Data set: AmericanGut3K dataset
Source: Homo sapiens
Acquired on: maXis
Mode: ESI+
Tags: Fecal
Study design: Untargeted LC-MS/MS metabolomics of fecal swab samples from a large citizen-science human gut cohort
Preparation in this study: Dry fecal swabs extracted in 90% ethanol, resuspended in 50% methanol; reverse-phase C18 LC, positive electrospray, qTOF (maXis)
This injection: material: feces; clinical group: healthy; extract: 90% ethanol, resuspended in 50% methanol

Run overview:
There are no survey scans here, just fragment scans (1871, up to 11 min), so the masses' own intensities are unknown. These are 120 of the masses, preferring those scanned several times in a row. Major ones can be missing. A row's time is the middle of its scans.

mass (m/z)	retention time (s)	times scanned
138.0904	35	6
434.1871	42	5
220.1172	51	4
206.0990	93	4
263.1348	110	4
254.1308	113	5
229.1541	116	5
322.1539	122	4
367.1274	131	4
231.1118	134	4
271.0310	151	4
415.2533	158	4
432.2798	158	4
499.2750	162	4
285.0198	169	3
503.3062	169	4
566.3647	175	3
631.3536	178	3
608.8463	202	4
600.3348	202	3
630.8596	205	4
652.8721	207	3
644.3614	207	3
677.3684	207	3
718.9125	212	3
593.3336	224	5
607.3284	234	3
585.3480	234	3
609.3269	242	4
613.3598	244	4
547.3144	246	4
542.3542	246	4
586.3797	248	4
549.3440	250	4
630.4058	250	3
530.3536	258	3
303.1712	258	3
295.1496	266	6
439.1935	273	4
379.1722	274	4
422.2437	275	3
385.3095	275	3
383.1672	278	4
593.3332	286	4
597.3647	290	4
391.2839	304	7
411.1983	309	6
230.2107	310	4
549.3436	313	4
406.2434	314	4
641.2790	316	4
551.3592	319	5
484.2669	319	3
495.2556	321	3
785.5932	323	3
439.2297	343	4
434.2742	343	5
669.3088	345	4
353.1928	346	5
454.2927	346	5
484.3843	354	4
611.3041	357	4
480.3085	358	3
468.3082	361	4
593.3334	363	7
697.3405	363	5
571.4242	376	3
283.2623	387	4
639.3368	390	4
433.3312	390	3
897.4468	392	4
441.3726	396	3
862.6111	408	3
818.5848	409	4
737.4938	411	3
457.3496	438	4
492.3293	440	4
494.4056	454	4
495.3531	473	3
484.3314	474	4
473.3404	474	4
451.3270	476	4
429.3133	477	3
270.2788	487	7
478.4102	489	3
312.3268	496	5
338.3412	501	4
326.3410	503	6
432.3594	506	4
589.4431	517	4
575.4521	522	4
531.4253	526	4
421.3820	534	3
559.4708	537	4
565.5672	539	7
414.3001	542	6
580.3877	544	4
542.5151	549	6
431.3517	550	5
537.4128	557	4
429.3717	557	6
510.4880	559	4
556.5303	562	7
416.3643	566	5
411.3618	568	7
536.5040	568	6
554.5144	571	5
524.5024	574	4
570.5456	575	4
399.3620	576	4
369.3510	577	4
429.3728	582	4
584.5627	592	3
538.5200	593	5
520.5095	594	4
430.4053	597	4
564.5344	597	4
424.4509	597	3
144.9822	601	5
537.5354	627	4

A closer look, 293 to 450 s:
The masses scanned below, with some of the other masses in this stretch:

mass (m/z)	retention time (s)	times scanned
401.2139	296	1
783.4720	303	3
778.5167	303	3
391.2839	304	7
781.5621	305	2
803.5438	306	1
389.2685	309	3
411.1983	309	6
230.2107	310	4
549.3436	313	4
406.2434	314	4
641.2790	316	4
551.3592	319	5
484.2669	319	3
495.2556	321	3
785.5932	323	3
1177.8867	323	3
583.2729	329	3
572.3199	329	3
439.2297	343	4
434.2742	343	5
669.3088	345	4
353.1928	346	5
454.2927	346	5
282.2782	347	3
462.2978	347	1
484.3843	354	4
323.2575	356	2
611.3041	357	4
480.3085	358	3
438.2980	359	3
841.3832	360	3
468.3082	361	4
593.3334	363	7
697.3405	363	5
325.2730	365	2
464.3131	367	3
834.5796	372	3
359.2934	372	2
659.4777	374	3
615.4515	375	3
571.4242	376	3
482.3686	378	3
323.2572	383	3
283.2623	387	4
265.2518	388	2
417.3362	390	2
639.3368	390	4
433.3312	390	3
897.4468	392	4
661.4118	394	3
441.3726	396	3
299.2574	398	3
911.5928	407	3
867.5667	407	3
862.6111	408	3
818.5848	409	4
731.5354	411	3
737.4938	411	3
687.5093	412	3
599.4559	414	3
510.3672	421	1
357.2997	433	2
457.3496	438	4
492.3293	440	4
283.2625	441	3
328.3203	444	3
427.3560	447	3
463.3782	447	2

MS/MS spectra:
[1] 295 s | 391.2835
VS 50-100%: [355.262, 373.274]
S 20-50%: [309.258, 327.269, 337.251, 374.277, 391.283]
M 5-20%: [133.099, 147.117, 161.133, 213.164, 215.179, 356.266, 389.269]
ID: Formula C24H38O4, ion [M+H]+. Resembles 12-Ketolithocholic acid (CC(CCC(=O)O)C1CCC2C3CCC4CC(O)CCC4(C)C3CC(=O)C12C) but not peak for peak; possibly an isomer.
Assigned peaks:
391.283: precursor
373.274: C24H37O3+
355.262: C24H35O2+
337.251: C24H33O+
327.269: C23H35O+
309.258: C23H33+
215.179: C16H23+
213.164: C16H21+
161.133: C12H17+
147.117: C11H15+

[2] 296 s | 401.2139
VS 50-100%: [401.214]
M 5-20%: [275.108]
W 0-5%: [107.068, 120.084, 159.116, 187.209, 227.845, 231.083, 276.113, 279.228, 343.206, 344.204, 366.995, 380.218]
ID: C18H34NaO8+; most likely C18H34O8 as [M+Na]+. No structure assigned.
Candidates for C18H34O8 [M+Na]+, with the chance of each:
CCCCCCCC(=O)OCCOCCOCCOCCOCC(=O)O, p=45%
CCCCC(CC)C(=O)OCCOCCOCCOCCOCC(=O)O, p=19%
other, p=36%
Assigned peaks:
401.214: precursor
343.206: C16H32NaO6+
279.228: C16H32NaO2+
275.108: C10H20NaO7+
231.083: C8H16NaO6+
159.116: C12H15+

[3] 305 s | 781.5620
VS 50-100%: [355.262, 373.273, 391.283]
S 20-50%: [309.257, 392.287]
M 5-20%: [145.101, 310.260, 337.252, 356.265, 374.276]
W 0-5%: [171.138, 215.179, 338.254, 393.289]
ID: Appears at about the same time as scan 1, and the two masses fit one molecule, C24H38O4, as [M+H]+ there and [2M+H]+ here. So this ion is probably C48H77O8+.
Assigned peaks:
391.283: C24H39O4+
373.273: C24H37O3+
355.262: C24H35O2+
337.252: C24H33O+
309.257: C23H33+
215.179: C16H23+
171.138: C10H19O2+
145.101: C11H13+

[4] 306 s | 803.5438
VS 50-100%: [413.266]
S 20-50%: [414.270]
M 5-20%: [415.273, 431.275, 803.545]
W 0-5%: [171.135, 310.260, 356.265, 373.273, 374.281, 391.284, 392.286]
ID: Elutes with scan 1, and together they fit one molecule, C24H38O4, as [M+H]+ there and [2M+Na]+ here. The ion is then C48H76NaO8+.
Assigned peaks:
803.545: precursor
391.284: C24H39O4+

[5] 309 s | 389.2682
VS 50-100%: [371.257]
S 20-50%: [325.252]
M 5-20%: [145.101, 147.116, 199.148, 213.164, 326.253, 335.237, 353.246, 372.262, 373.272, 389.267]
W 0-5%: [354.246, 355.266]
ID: Composition C24H37O4+; not identified further. Likely class: Steroids and steroid derivatives.
Assigned peaks:
389.267: precursor
371.257: C24H35O3+
353.246: C24H33O2+
335.237: C24H31O+
325.252: C23H33O+
213.164: C16H21+
199.148: C15H19+
147.116: C11H15+
145.101: C11H13+

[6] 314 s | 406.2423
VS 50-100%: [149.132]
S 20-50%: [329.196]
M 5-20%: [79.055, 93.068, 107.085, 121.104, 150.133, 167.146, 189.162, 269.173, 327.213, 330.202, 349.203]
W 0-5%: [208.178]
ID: C19H36NO8+; most likely C19H32O8 as [M+NH4]+. No structure assigned. Likely class: Carboxylic acids and derivatives.
Assigned peaks:
329.196: C17H29O6+
269.173: C15H25O4+
189.162: C14H21+
149.132: C11H17+
107.085: C8H11+
93.068: C7H9+

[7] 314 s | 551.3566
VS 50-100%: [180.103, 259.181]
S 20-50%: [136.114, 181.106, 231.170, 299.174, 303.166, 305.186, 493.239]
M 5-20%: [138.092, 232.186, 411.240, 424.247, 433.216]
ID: Fragments with one fitting formula: 138.092 C8H12NO+.

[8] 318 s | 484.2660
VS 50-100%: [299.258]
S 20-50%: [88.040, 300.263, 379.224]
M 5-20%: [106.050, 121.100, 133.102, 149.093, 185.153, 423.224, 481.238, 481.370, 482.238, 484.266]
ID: A weak lead: LPS 15:0, C21H42NO9P, [M+H]+.
Assigned peaks:
484.266: precursor
379.224: C18H36O6P+
299.258: C18H35O3+
185.153: C11H21O2+
133.102: C10H13+
121.100: C9H13+
106.050: C3H8NO3+
88.040: C3H6NO2+

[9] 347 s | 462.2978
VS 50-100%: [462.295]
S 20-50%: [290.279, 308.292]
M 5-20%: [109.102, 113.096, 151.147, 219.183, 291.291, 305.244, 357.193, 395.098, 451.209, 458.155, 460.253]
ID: Ion formula probably C23H45NO6P+. This ion alone may not settle the call.

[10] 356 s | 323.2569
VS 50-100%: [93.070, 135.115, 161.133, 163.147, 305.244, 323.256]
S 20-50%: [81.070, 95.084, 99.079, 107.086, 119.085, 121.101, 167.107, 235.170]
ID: Composition C20H35O3+; not identified further.
Assigned peaks:
323.256: precursor
305.244: C20H33O2+
235.170: C15H23O2+
167.107: C10H15O2+
163.147: C12H19+
135.115: C10H15+
121.101: C9H13+
119.085: C9H11+
107.086: C8H11+
99.079: C6H11O+
93.070: C7H9+
81.070: C6H9+

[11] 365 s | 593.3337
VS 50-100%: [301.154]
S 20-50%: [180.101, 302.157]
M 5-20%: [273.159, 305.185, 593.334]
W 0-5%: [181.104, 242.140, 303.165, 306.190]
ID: Composition C33H45N4O6+; not identified further.
Assigned peaks:
593.334: precursor
305.185: C17H25N2O3+
303.165: C12H23N4O5+
301.154: C17H21N2O3+
273.159: C16H21N2O2+
180.101: C10H14NO2+

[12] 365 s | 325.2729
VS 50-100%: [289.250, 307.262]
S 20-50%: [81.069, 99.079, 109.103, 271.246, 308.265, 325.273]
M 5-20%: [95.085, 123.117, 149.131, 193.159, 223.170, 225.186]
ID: Composition C20H37O3+; not identified further.
Assigned peaks:
325.273: precursor
307.262: C20H35O2+
289.250: C20H33O+
223.170: C14H23O2+
193.159: C13H21O+
149.131: C11H17+
123.117: C9H15+
99.079: C6H11O+
95.085: C7H11+
81.069: C6H9+

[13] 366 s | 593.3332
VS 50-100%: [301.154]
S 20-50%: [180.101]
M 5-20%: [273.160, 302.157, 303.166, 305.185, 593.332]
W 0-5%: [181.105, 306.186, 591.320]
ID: Composition C33H45N4O6+; not identified further. Likely class: Tetrapyrroles and derivatives.
Assigned peaks:
593.332: precursor
305.185: C17H25N2O3+
303.166: C12H23N4O5+
301.154: C17H21N2O3+
273.160: C16H21N2O2+
180.101: C10H14NO2+

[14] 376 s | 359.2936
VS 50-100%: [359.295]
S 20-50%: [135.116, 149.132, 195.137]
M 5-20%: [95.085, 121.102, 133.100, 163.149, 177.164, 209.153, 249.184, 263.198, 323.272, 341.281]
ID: Composition C24H39O2+; not identified further. Possibly formed in the source.
Assigned peaks:
359.295: precursor
341.281: C24H37O+
323.272: C24H35+
263.198: C17H27O2+
249.184: C16H25O2+
209.153: C13H21O2+
195.137: C12H19O2+
177.164: C13H21+
149.132: C11H17+
135.116: C10H15+
133.100: C10H13+
121.102: C9H13+
95.085: C7H11+

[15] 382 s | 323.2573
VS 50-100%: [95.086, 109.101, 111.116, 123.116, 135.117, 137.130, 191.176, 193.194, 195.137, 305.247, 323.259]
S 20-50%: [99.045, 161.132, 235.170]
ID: Composition C20H35O3+; not identified further.
Assigned peaks:
323.259: precursor
305.247: C20H33O2+
235.170: C15H23O2+
195.137: C12H19O2+
193.194: C14H25+
161.132: C12H17+
135.117: C10H15+
123.116: C9H15+
111.116: C8H15+
109.101: C8H13+
99.045: C5H7O2+
95.086: C7H11+

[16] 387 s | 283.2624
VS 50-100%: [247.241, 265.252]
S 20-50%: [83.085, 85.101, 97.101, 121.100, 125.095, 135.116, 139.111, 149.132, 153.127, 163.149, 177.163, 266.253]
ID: Composition C18H35O2+; not identified further.
Assigned peaks:
265.252: C18H33O+
247.241: C18H31+
153.127: C10H17O+
149.132: C11H17+
139.111: C9H15O+
135.116: C10H15+
125.095: C8H13O+
121.100: C9H13+
97.101: C7H13+
85.101: C6H13+
83.085: C6H11+

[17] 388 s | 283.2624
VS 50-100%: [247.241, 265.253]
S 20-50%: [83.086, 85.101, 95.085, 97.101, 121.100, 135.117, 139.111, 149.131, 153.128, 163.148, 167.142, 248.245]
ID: Composition C18H35O2+; not identified further.
Assigned peaks:
265.253: C18H33O+
247.241: C18H31+
167.142: C11H19O+
153.128: C10H17O+
139.111: C9H15O+
135.117: C10H15+
121.100: C9H13+
97.101: C7H13+
95.085: C7H11+
85.101: C6H13+
83.086: C6H11+

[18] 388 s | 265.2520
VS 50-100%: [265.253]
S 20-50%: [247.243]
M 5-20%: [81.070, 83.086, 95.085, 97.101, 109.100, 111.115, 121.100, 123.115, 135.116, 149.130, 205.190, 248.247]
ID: Composition C18H33O+; not identified further.
Assigned peaks:
265.253: precursor
247.243: C18H31+
135.116: C10H15+
121.100: C9H13+
109.100: C8H13+
97.101: C7H13+
95.085: C7H11+
83.086: C6H11+
81.070: C6H9+

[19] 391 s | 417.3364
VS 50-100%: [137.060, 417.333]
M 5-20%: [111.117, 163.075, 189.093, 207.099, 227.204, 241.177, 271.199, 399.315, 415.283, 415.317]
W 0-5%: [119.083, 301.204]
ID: Composition C27H45O3+; not identified further.
Assigned peaks:
417.333: precursor
207.099: C12H15O3+
163.075: C10H11O2+
137.060: C8H9O2+
111.117: C8H15+

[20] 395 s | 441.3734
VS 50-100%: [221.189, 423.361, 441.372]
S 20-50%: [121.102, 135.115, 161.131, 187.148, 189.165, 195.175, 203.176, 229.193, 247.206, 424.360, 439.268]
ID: Composition C30H49O2+; not identified further.
Assigned peaks:
441.372: precursor
423.361: C30H47O+
247.206: C17H27O+
229.193: C17H25+
221.189: C15H25O+
187.148: C14H19+
161.131: C12H17+
135.115: C10H15+

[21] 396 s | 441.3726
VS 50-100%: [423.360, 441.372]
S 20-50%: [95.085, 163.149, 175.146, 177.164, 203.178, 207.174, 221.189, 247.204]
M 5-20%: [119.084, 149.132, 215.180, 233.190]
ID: Composition C30H49O2+; not identified further.
Assigned peaks:
441.372: precursor
423.360: C30H47O+
247.204: C17H27O+
233.190: C16H25O+
221.189: C15H25O+
207.174: C14H23O+
203.178: C15H23+
177.164: C13H21+
175.146: C13H19+
149.132: C11H17+
95.085: C7H11+

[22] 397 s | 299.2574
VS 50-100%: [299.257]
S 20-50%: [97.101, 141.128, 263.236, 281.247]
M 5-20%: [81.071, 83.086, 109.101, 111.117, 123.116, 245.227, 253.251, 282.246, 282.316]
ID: Composition C18H35O3+; not identified further.
Assigned peaks:
299.257: precursor
281.247: C18H33O2+
263.236: C18H31O+
253.251: C17H33O+
245.227: C18H29+
141.128: C9H17O+
123.116: C9H15+
111.117: C8H15+
109.101: C8H13+
97.101: C7H13+
83.086: C6H11+

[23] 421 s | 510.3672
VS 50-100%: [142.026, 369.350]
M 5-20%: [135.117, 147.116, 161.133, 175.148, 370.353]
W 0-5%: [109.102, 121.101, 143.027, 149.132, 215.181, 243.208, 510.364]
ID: Level 3: C29H52NO4P | [M+H]+ | CC(C)CCCC(C)C1CCC2C3CC=C4CC(OP(=O)(O)OCCN)CCC4(C)C3CCC12C or isomer.
Assigned peaks:
510.364: precursor
369.350: C27H45+
243.208: C18H27+
175.148: C13H19+
161.133: C12H17+
149.132: C11H17+
147.116: C11H15+
142.026: C2H9NO4P+
135.117: C10H15+
121.101: C9H13+

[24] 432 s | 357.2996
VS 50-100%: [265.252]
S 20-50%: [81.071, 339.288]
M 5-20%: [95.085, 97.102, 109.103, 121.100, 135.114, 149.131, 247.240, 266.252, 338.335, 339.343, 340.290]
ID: Composition C21H41O4+; not identified further.
Assigned peaks:
339.288: C21H39O3+
265.252: C18H33O+
247.240: C18H31+
149.131: C11H17+
121.100: C9H13+
97.102: C7H13+
95.085: C7H11+
81.071: C6H9+

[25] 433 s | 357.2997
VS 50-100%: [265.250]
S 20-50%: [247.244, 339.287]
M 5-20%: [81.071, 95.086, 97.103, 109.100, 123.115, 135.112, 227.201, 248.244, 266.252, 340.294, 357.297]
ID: C21H41O4+; most likely C21H40O4 as [M+H]+. No structure assigned.
Assigned peaks:
357.297: precursor
339.287: C21H39O3+
265.250: C18H33O+
227.201: C14H27O2+
123.115: C9H15+
109.100: C8H13+
95.086: C7H11+

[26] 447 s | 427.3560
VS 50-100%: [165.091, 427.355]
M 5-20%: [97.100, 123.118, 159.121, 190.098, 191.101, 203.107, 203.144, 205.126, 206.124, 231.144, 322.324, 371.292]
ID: Composition C29H47O2+; not identified further.
Candidates for C29H46O2 [M+H]+, with the chance of each:
CC(C)=CCCC(C)=CCCC(C)CCCC1(C)CCc2c(C)c(O)c(C)c(C)c2O1, p=16%
Cc1c(C)c2c(c(C)c1O)CCC(C)(CCCC(C)CC=CC(C)C=CCC(C)C)O2, p=8%
CC(C)=CCCC(C)CCCC(C)=CCCC1(C)CCc2c(C)c(O)c(C)c(C)c2O1 (in silico), p=3%
other, p=73%
Assigned peaks:
427.355: precursor
371.292: C25H39O2+
203.107: C13H15O2+
190.098: C12H14O2+•
165.091: C10H13O2+
97.100: C7H13+

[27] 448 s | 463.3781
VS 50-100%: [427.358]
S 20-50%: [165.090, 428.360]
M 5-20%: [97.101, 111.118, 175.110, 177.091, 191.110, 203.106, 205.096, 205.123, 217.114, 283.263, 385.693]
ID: Composition C29H51O4+; not identified further.
Assigned peaks:
427.358: C29H47O2+
283.263: C18H35O2+
205.123: C13H17O2+
203.106: C13H15O2+
177.091: C11H13O2+
175.110: C12H15O+
165.090: C10H13O2+
97.101: C7H13+

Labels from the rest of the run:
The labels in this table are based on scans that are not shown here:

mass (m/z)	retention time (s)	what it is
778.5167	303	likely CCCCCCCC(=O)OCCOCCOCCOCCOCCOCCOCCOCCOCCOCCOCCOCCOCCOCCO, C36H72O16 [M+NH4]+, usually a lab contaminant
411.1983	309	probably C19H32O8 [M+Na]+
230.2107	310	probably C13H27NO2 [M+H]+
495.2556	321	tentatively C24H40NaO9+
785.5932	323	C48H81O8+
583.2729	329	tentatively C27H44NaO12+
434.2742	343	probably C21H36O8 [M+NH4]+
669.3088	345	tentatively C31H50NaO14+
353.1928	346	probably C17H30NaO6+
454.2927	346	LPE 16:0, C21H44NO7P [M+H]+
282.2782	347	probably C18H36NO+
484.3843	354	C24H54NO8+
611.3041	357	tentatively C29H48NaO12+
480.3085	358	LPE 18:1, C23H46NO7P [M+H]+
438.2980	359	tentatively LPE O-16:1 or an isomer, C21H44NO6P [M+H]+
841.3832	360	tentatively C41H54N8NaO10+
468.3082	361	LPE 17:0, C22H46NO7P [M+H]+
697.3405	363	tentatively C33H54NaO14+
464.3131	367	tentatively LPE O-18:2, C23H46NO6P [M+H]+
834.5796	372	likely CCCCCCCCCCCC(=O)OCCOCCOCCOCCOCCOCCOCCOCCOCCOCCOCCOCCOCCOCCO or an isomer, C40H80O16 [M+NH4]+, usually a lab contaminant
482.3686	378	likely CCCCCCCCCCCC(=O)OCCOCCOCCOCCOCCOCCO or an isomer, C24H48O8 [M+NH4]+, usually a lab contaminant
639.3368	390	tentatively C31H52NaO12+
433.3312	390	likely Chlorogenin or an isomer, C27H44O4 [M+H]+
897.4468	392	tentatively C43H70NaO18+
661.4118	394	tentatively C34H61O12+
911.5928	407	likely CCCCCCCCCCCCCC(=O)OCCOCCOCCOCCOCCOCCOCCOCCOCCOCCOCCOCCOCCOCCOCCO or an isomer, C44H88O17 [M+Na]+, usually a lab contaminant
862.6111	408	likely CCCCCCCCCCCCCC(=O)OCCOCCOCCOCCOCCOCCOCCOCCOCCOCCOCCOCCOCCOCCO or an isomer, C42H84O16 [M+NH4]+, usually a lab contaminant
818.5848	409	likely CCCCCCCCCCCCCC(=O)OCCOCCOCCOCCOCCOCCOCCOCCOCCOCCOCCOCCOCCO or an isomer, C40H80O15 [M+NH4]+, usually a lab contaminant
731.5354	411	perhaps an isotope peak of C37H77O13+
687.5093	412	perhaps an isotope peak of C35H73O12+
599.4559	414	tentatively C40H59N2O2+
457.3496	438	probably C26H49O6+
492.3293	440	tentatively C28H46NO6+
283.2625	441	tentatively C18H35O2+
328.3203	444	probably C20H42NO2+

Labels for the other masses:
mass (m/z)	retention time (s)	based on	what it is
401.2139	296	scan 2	probably C18H34O8 [M+Na]+
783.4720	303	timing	probably [M+Na]+ of the molecule that gives 778.5167 (C36H72O16), usually a lab contaminant
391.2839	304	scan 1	tentatively 12-Ketolithocholic acid or an isomer, C24H38O4 [M+H]+
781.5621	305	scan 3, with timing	probably [2M+H]+ of the molecule that gives 391.2839 (tentatively 12-Ketolithocholic acid or an isomer)
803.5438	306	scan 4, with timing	probably [2M+Na]+ of the molecule that gives 391.2839 (tentatively 12-Ketolithocholic acid or an isomer)
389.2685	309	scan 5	C24H37O4+
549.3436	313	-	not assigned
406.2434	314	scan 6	probably C19H32O8 [M+NH4]+
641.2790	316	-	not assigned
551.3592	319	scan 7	not assigned
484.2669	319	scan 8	tentatively LPS 15:0, C21H42NO9P [M+H]+
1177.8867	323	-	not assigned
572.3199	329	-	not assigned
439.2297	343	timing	probably [M+Na]+ of the molecule that gives 434.2742 (C21H36O8)
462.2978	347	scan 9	tentatively C23H45NO6P+
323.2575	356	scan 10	C20H35O3+
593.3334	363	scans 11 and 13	C33H45N4O6+
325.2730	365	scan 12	C20H37O3+
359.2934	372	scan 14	C24H39O2+
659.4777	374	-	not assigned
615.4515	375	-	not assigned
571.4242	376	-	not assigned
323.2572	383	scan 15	C20H35O3+
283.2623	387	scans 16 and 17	C18H35O2+
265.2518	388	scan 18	C18H33O+
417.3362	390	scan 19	C27H45O3+
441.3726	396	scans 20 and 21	C30H49O2+
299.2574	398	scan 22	C18H35O3+
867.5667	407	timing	probably [M+Na]+ of the molecule that gives 862.6111 (C42H84O16), usually a lab contaminant
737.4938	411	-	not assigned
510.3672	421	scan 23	tentatively CC(C)CCCC(C)C1CCC2C3CC=C4CC(OP(=O)(O)OCCN)CCC4(C)C3CCC12C or an isomer, C29H52NO4P [M+H]+
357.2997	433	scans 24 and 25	probably C21H40O4 [M+H]+
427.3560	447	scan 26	C29H47O2+
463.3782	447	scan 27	C29H51O4+

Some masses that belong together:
- At 303 s, 2 masses probably come from one molecule, likely CCCCCCCC(=O)OCCOCCOCCOCCOCCOCCOCCOCCOCCOCCOCCOCCOCCOCCO (C36H72O16), usually a lab contaminant: 778.5167 [M+NH4]+ and 783.4720 [M+Na]+.
- At 304 s, 3 masses probably come from one molecule, tentatively 12-Ketolithocholic acid or an isomer (C24H38O4): 391.2839 [M+H]+, 781.5621 [2M+H]+ and 803.5438 [2M+Na]+.
- At 343 s, 2 masses probably come from one molecule, C21H36O8: 434.2742 [M+NH4]+ and 439.2297 [M+Na]+.
- At 408 s, 2 masses probably come from one molecule, likely CCCCCCCCCCCCCC(=O)OCCOCCOCCOCCOCCOCCOCCOCCOCCOCCOCCOCCOCCOCCO or an isomer (C42H84O16), usually a lab contaminant: 862.6111 [M+NH4]+ and 867.5667 [M+Na]+.